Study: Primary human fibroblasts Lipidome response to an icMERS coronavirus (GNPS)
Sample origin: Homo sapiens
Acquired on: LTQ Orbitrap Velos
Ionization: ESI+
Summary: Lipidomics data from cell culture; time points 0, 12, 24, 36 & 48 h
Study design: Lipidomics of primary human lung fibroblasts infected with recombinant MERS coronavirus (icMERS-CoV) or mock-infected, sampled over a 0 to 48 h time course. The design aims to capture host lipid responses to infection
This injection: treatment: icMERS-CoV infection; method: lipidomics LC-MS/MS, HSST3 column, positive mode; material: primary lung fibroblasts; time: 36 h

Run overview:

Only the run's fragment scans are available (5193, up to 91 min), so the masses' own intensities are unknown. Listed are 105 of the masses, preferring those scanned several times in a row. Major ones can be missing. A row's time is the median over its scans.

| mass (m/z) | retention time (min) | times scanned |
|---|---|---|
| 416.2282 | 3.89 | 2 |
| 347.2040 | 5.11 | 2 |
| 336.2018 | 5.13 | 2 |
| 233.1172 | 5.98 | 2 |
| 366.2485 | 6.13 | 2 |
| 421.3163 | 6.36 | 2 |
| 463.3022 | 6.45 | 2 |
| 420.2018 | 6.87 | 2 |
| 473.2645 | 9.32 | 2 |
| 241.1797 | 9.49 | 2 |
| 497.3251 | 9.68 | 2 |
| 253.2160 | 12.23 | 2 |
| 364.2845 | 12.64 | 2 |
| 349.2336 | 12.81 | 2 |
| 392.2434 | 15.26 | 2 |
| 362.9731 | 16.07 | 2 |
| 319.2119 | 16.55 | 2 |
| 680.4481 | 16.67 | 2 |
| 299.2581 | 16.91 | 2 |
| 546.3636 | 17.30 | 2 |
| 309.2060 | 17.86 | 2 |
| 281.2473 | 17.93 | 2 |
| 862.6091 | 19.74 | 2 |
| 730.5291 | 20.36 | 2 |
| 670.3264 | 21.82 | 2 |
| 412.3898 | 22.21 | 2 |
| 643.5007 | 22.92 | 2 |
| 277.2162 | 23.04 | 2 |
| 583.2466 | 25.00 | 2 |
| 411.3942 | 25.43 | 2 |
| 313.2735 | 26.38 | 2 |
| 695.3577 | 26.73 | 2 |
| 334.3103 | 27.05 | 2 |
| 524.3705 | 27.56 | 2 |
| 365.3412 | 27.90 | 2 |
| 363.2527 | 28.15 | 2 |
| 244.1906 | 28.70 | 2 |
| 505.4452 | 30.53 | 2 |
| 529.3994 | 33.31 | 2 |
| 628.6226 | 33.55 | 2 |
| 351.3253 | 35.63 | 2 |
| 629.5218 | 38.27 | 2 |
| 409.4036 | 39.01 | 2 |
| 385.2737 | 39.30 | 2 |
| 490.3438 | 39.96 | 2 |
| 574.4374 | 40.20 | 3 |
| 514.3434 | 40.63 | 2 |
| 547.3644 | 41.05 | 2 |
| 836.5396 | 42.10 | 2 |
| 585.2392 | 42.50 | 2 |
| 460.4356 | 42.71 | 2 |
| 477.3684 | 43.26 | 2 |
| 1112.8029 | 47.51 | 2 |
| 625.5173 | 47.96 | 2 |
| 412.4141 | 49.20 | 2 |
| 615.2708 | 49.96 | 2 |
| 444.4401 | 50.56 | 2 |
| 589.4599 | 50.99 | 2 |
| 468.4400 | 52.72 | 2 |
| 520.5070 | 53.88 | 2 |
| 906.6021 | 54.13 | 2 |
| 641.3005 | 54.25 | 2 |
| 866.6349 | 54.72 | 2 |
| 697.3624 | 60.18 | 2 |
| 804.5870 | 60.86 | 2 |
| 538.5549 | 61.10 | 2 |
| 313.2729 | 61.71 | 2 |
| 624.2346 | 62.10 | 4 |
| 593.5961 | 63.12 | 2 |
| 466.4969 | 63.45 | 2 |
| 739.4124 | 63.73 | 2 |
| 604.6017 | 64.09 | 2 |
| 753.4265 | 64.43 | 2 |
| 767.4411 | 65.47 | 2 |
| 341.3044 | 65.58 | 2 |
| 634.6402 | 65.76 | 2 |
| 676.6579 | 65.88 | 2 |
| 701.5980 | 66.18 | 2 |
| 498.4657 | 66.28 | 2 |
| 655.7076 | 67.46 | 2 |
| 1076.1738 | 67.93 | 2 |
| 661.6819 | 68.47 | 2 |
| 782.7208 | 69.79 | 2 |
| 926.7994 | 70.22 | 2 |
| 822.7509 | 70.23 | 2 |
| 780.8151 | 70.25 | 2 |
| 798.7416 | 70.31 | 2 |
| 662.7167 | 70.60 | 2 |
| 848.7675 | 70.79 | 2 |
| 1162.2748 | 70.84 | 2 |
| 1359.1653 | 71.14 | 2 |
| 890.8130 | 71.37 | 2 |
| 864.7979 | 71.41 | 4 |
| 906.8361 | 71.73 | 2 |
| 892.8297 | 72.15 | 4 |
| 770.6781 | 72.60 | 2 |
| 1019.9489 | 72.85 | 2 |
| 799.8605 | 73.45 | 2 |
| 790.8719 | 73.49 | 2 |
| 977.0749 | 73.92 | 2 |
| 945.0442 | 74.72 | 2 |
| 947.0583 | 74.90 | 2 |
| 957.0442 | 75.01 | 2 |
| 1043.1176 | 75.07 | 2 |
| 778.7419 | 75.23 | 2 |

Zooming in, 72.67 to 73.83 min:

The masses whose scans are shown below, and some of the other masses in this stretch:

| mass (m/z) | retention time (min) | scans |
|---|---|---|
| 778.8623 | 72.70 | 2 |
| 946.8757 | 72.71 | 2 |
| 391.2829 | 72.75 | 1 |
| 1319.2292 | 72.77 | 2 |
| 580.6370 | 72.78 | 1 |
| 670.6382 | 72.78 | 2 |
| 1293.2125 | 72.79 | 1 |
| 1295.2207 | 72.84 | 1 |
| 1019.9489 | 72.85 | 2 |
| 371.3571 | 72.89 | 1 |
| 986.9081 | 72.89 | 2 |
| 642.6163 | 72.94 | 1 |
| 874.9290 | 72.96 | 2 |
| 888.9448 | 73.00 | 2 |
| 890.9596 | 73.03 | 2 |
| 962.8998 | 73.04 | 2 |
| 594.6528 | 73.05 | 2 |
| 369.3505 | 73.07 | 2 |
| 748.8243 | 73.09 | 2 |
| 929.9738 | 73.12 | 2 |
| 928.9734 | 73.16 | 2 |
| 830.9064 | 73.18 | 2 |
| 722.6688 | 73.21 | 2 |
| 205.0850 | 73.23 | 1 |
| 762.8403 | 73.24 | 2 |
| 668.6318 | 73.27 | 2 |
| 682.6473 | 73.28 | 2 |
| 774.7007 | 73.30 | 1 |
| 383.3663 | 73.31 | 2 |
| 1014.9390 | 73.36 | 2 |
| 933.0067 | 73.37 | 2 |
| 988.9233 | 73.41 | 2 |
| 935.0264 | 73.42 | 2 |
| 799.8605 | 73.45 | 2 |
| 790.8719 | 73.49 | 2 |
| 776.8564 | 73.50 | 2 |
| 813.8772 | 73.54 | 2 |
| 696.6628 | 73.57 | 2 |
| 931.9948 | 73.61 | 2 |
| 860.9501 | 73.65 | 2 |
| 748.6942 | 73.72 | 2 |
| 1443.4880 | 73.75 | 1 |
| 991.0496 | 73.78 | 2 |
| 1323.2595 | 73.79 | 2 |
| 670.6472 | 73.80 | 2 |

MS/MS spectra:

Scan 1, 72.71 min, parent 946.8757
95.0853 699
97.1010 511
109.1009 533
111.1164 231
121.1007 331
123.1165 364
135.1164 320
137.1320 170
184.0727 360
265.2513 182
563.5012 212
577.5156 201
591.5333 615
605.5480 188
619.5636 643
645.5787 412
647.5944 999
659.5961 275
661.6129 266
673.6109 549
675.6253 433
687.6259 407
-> Level 3: TG 57:2 | C60H112O6 | [M+NH4]+.
Peaks: 95.0853 C7H11+; 97.1010 C7H13+; 109.1009 C8H13+; 111.1164 C8H15+; 121.1007 C9H13+; 123.1165 C9H15+; 135.1164 C10H15+; 137.1320 C10H17+; 265.2513 C18H33O+; 563.5012 C36H67O4+; 577.5156 C37H69O4+; 591.5333 C38H71O4+; 605.5480 C39H73O4+; 619.5636 C40H75O4+; 645.5787 C42H77O4+; 647.5944 C42H79O4+; 659.5961 C43H79O4+; 661.6129 C43H81O4+; 673.6109 C44H81O4+; 675.6253 C44H83O4+; 687.6259 C45H83O4+

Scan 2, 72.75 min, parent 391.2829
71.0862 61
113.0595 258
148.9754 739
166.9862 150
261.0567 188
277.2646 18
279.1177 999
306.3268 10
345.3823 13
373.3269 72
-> Ion formula probably C22H40NaO4+. A better scan would help confirm this. Much of the strong signal is not assigned to this ion.

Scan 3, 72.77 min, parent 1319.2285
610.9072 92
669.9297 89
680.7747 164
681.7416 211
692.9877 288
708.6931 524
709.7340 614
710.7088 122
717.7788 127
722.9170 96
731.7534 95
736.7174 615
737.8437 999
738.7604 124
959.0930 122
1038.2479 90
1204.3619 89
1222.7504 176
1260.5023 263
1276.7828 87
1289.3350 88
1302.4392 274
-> Ion formula probably C90H160NO4+. This ion alone may not settle the call. Much of the strong signal is not assigned to this ion.

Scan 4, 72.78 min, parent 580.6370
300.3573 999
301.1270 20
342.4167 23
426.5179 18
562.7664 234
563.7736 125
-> Ion formula probably C39H82NO+.

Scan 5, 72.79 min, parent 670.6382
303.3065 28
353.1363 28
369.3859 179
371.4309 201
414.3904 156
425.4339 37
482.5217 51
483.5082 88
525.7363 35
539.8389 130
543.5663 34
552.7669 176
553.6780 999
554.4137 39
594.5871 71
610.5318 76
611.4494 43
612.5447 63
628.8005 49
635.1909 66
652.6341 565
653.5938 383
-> Likely inorganic or metal-containing ion. A better scan would help confirm this. (p = 0.65)

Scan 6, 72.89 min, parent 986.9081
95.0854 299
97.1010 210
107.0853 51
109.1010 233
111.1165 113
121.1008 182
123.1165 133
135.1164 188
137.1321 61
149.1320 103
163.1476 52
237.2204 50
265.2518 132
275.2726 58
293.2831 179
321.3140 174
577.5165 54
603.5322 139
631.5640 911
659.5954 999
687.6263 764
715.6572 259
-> Lipid: TG 60:3 (C63H116O6, [M+NH4]+). Only the total of carbons and double bonds is known.
Peaks: 95.0854 C7H11+; 97.1010 C7H13+; 107.0853 C8H11+; 109.1010 C8H13+; 111.1165 C8H15+; 121.1008 C9H13+; 123.1165 C9H15+; 135.1164 C10H15+; 137.1321 C10H17+; 149.1320 C11H17+; 163.1476 C12H19+; 237.2204 C16H29O+; 265.2518 C18H33O+; 275.2726 C20H35+; 293.2831 C20H37O+; 321.3140 C22H41O+; 577.5165 C37H69O4+; 603.5322 C39H71O4+; 631.5640 C41H75O4+; 659.5954 C43H79O4+; 687.6263 C45H83O4+; 715.6572 C47H87O4+

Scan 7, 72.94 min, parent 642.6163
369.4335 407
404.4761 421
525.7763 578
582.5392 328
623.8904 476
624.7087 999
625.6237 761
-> Ion formula probably C43H80NO2+.

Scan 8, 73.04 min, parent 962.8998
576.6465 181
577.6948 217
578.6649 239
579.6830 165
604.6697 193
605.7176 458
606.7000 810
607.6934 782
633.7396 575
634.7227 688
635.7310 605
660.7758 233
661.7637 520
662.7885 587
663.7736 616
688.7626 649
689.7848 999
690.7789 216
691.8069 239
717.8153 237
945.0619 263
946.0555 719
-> Ion formula probably C61H118NO6+. The selected precursor is its M+2 isotope peak.

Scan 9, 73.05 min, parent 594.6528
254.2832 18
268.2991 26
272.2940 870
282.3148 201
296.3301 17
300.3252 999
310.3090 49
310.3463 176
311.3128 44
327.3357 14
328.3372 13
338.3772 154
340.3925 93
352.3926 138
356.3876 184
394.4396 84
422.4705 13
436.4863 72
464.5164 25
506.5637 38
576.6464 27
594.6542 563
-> Composition C40H84NO+; not identified further. (p = 0.97).
Peaks: 272.2940 C17H38NO+; 282.3148 C19H40N+; 300.3252 C19H42NO+; 310.3463 C21H44N+; 338.3772 C23H48N+; 340.3925 C23H50N+; 352.3926 C24H50N+; 356.3876 C23H50NO+; 394.4396 C27H56N+; 436.4863 C30H62N+; 594.6542 C40H84NO+ precursor

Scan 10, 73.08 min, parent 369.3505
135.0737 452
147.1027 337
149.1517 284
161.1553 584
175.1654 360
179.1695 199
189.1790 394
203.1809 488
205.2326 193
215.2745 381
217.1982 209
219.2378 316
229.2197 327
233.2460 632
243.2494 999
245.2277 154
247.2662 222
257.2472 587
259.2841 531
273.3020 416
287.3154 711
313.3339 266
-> Composition C27H45+; not identified further. A better scan would help confirm this. Much of the strong signal is not assigned to this ion.

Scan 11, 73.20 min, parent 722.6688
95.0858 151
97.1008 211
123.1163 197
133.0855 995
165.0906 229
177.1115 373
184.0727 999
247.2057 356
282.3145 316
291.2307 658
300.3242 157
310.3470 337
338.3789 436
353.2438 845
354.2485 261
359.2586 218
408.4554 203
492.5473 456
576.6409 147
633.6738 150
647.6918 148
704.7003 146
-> Fragments with one fitting formula: 123.1163 C9H15+, 97.1008 C7H13+, 95.0858 C7H11+. No formula scored well. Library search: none.

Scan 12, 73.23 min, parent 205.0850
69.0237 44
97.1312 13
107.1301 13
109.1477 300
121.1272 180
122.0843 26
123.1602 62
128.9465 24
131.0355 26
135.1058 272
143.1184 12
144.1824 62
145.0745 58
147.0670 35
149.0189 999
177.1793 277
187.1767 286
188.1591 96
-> Composition C12H13O3+; not identified further. A better scan would help confirm this. Much of the strong signal is not assigned to this ion.

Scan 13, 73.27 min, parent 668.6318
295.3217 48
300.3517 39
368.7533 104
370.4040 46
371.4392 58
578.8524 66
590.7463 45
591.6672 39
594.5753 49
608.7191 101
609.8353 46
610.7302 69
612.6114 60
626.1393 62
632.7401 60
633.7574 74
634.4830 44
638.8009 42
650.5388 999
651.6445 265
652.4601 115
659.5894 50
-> Ion formula probably C45H82NO2+. A better scan would help confirm this.

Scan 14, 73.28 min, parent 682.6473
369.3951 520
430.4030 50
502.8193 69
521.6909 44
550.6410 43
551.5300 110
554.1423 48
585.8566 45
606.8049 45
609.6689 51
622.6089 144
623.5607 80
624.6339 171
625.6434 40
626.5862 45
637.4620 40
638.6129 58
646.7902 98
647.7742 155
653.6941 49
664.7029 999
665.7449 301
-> Ion formula probably C46H84NO2+. A better scan would help confirm this.

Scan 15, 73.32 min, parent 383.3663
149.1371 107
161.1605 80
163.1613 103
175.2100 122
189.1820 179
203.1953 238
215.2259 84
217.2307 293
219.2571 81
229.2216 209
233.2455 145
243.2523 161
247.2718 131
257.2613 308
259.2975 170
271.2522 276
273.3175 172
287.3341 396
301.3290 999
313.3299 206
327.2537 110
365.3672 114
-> Composition C28H47+; not identified further. A better scan would help confirm this. Much of the strong signal is not assigned to this ion.

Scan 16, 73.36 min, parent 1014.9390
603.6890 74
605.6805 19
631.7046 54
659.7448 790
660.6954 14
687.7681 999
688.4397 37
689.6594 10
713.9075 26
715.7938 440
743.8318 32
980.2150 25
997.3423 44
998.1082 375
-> Composition C65H124NO6+; not identified further. (p = 0.96). Likely class: Glycerolipids.
Peaks: 659.7448 C47H95+; 687.7681 C49H99+

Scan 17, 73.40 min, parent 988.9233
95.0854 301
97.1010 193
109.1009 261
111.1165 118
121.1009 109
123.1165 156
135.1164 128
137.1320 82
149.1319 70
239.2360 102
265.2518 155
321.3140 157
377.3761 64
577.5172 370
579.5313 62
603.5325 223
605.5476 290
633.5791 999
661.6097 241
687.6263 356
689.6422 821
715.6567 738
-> Lipid: TG 60:2 (C63H118O6, [M+NH4]+).
Peaks: 95.0854 C7H11+; 97.1010 C7H13+; 109.1009 C8H13+; 111.1165 C8H15+; 121.1009 C9H13+; 123.1165 C9H15+; 135.1164 C10H15+; 137.1320 C10H17+; 149.1319 C11H17+; 239.2360 C16H31O+; 265.2518 C18H33O+; 321.3140 C22H41O+; 377.3761 C26H49O+; 577.5172 C37H69O4+; 579.5313 C37H71O4+; 603.5325 C39H71O4+; 605.5476 C39H73O4+; 633.5791 C41H77O4+; 661.6097 C43H81O4+; 687.6263 C45H83O4+; 689.6422 C45H85O4+; 715.6567 C47H87O4+

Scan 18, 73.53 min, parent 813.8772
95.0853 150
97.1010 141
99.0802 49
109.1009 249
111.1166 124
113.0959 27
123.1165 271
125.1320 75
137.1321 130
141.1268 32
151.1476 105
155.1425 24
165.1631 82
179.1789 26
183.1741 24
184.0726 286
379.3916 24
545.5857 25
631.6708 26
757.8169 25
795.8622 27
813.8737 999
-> Fragments with one fitting formula: 165.1631 C12H21+, 151.1476 C11H19+, 137.1321 C10H17+, 125.1320 C9H17+, 123.1165 C9H15+, 111.1166 C8H15+, 109.1009 C8H13+, 97.1010 C7H13+, 95.0853 C7H11+. No formula scored well. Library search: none.

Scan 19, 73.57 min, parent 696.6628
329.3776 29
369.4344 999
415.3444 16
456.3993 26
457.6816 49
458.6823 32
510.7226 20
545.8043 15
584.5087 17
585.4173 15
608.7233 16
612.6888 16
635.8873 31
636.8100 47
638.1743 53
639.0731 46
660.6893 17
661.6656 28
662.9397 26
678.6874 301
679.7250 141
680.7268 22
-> Ion formula probably C47H86NO2+. A better scan would help confirm this.

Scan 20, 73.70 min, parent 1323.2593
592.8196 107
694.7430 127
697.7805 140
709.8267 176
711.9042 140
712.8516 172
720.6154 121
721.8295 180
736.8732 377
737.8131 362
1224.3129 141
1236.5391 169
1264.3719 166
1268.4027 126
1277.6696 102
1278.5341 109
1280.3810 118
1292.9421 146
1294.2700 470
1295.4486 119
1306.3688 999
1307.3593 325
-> Ion formula probably C90H164NO4+. This ion alone may not settle the call. Much of the strong signal is not assigned to this ion.

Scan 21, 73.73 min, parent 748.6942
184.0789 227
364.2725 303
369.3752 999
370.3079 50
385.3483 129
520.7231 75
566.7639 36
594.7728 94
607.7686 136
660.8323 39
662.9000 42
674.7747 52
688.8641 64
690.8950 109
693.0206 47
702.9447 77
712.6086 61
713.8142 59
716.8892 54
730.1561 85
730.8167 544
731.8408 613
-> Ion formula probably C51H90NO2+.

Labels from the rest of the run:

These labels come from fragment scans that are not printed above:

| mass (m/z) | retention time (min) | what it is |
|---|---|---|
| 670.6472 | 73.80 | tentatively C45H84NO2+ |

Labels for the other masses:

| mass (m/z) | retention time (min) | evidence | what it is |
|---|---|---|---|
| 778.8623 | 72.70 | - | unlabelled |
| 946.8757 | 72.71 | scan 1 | TG 57:2, C60H112O6 [M+NH4]+ |
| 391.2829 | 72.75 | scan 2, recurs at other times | tentatively C22H40NaO4+ (the spectrum may be mixed) (perhaps background, or a peak's tail) |
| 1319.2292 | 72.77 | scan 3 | tentatively C90H160NO4+ (the spectrum may be mixed) |
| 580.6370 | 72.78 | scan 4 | tentatively C39H82NO+ |
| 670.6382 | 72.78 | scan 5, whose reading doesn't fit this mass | unlabelled |
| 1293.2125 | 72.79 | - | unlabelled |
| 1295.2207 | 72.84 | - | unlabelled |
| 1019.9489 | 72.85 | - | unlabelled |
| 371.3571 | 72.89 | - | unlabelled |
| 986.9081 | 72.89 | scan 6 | TG 60:3, C63H116O6 [M+NH4]+ |
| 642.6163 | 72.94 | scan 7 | tentatively C43H80NO2+ |
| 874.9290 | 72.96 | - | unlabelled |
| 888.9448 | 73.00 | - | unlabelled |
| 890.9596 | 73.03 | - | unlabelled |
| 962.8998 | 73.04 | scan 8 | perhaps an isotope peak of C61H118NO6+ |
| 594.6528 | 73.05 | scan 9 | C40H84NO+ |
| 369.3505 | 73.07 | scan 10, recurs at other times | probably C27H45+ (the spectrum may be mixed) (perhaps background, or a peak's tail) |
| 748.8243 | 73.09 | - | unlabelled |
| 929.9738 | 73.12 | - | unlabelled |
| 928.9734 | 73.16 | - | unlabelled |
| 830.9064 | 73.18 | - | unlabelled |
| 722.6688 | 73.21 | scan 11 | unlabelled |
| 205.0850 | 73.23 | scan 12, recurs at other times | probably C12H13O3+ (the spectrum may be mixed) (perhaps background, or a peak's tail) |
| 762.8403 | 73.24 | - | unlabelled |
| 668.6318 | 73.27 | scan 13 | tentatively C45H82NO2+ |
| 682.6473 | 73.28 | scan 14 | tentatively C46H84NO2+ |
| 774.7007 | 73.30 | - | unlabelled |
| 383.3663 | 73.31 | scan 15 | probably C28H47+ (the spectrum may be mixed) |
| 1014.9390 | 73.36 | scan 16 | C65H124NO6+ |
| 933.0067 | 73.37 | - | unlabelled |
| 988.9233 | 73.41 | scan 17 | TG 60:2, C63H118O6 [M+NH4]+ |
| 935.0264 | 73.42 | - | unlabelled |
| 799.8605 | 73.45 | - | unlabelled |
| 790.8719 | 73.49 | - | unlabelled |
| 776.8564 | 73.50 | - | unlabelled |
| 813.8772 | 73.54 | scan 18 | unlabelled |
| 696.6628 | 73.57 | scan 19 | tentatively C47H86NO2+ |
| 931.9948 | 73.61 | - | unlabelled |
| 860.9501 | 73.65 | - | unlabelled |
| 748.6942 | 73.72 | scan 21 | tentatively C51H90NO2+ |
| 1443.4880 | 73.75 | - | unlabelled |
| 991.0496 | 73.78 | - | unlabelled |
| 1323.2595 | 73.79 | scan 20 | tentatively C90H164NO4+ (the spectrum may be mixed) |